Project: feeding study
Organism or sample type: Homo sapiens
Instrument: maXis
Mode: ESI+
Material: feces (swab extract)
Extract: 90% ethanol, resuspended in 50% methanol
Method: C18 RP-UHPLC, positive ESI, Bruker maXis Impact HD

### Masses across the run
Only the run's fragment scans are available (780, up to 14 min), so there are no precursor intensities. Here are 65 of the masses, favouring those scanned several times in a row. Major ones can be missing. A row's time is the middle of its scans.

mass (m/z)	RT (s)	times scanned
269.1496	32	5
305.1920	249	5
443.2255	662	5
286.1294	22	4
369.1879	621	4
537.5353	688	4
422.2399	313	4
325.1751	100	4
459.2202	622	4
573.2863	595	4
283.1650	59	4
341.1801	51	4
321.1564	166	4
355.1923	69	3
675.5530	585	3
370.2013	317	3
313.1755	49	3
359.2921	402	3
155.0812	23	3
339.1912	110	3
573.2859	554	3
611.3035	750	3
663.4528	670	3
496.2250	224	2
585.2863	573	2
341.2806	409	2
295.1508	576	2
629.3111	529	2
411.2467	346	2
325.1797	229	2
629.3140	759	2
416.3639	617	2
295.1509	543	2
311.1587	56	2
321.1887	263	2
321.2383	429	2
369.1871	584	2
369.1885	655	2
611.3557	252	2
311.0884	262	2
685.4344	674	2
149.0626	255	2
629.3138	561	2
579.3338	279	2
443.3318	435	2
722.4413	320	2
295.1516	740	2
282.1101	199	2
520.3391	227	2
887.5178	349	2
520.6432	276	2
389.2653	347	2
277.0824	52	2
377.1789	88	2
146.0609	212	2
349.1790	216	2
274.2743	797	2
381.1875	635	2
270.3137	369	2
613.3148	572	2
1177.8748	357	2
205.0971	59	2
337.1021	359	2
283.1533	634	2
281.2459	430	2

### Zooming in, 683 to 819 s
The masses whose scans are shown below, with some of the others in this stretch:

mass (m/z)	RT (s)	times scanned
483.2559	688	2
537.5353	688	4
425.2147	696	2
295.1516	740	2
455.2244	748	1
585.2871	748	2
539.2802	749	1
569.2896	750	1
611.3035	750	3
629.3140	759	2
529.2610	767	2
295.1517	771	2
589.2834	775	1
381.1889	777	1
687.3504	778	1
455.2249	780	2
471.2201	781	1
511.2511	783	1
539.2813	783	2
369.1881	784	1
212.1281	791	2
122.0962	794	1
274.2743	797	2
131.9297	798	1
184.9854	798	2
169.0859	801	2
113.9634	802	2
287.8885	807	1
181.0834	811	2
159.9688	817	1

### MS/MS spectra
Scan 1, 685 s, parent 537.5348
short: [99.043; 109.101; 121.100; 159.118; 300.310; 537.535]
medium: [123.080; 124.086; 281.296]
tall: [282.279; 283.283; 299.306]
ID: Tentatively N-[2-(hexadecanoylamino)ethyl]hexadecanamide, CCCCCCCCCCCCCCCC(=O)NCCNC(=O)CCCCCCCCCCCCCCC or a related isomer (C34H68N2O2, [M+H]+). (p = 0.65). Class: Fatty Acyls.
Peak assignments: 121.100: C9H13+ | 281.296: C18H37N2+ | 282.279: C18H36NO+ | 299.306: C18H39N2O+ | 537.535: C34H69N2O2+ (precursor)

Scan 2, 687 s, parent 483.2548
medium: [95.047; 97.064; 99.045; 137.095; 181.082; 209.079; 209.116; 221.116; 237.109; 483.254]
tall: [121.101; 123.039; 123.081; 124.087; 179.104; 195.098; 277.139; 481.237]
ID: Small ions: 121.101 C9H13+. No formula scored well. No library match.

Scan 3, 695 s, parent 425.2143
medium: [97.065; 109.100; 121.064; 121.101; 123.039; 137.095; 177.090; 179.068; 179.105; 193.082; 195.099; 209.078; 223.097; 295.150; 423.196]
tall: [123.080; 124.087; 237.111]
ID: Small ions: 121.101 C9H13+. Formula candidates: C23H29N4O4+ 0.11. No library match.

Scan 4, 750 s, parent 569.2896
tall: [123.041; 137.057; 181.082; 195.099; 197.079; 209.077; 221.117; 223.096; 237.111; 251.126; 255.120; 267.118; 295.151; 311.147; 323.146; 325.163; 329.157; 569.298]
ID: Formula candidates: C27H46NaO11+ 0.11. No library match.

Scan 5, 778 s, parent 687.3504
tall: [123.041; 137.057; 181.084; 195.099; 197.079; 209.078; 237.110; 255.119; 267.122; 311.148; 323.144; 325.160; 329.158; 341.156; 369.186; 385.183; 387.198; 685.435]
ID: Formula candidates: C32H56NaO14+ 0.09. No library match.

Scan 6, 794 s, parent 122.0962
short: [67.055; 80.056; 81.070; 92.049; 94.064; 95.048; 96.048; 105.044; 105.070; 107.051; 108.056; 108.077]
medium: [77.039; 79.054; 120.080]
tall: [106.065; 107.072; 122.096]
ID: Ion C8H12N+, likely [M+H]+ of C8H11N; structure open. (p = 0.99). Class: Pyridines and derivatives.
Candidates for C8H11N [M+H]+, with the chance of each: 38% 2,4,6-Trimethylpyridine, Cc1cc(C)nc(C)c1 | 4% 2,3,6-trimethylpyridine, Cc1ccc(C)c(C)n1 | 58% none of these
Peak assignments: 77.039: C6H5+ (loss of C2H7N) | 79.054: C6H7+ (loss of C2H5N) | 81.070: C6H9+ (loss of C2H3N) | 92.049: C6H6N+ (loss of C2H6) | 94.064: C6H8N+ (loss of C2H4) | 105.070: C8H9+ (loss of NH3) | 106.065: C7H8N+ (loss of CH4) | 122.096: C8H12N+ (precursor)

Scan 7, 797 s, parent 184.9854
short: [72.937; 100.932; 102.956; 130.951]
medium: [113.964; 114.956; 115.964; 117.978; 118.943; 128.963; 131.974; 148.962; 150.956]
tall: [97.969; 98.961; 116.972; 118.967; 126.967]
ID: Reads as inorganic or metal-containing ion. (p = 0.80)

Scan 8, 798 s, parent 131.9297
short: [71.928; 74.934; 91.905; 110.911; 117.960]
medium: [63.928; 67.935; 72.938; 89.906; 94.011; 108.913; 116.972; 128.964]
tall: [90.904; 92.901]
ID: Reads as inorganic or metal-containing ion. (p = 0.80)

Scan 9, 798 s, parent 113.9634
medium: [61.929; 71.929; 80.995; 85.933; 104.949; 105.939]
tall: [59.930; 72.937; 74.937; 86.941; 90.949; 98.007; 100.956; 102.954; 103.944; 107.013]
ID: Reads as inorganic or metal-containing ion. (p = 0.80)

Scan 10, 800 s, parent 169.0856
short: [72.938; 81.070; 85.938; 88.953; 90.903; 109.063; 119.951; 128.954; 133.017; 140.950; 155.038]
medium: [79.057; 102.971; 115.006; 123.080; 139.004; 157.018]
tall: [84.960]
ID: Ion formula probably C9H13O3+. This spectrum alone may not be enough to confirm it. Much of the strong signal is not assigned to this ion.

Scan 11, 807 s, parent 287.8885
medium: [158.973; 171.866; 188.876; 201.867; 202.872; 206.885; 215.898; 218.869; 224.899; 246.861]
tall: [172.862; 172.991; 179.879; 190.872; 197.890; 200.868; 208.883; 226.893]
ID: Reads as inorganic or metal-containing ion. (p = 0.80)

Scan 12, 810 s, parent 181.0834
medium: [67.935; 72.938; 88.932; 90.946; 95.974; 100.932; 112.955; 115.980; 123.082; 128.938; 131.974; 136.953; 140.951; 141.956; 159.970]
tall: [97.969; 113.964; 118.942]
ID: Reads as inorganic or metal-containing ion. (p = 0.80)

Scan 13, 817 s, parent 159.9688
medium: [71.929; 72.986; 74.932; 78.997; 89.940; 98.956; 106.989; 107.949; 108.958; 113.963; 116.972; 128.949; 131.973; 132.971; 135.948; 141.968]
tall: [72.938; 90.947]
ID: Reads as inorganic or metal-containing ion. A better scan would help confirm this. (p = 0.78)

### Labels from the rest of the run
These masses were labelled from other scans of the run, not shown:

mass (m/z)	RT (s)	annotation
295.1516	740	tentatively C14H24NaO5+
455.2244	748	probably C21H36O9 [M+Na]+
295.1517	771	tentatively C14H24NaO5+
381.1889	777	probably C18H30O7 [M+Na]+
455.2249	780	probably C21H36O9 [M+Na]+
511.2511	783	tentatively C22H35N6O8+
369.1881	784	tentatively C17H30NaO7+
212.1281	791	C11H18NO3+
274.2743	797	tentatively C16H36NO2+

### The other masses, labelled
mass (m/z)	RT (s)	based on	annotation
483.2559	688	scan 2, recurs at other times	unknown (perhaps background, or a peak's tail)
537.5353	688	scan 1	tentatively N-[2-(hexadecanoylamino)ethyl]hexadecanamide or an isomer, C34H68N2O2 [M+H]+, usually a lab contaminant
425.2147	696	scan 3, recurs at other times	unknown (perhaps background, or a peak's tail)
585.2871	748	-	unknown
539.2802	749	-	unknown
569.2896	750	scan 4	unknown
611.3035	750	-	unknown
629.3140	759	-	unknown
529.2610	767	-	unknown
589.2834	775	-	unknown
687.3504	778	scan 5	unknown
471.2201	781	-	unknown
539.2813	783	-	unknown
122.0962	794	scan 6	probably C8H11N [M+H]+
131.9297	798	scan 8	probably an inorganic or metal-containing ion
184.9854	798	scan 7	probably an inorganic or metal-containing ion
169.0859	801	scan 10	tentatively C9H13O3+ (the spectrum may be mixed)
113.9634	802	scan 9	probably an inorganic or metal-containing ion
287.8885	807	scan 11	probably an inorganic or metal-containing ion
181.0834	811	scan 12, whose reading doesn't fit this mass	unknown
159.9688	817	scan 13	probably an inorganic or metal-containing ion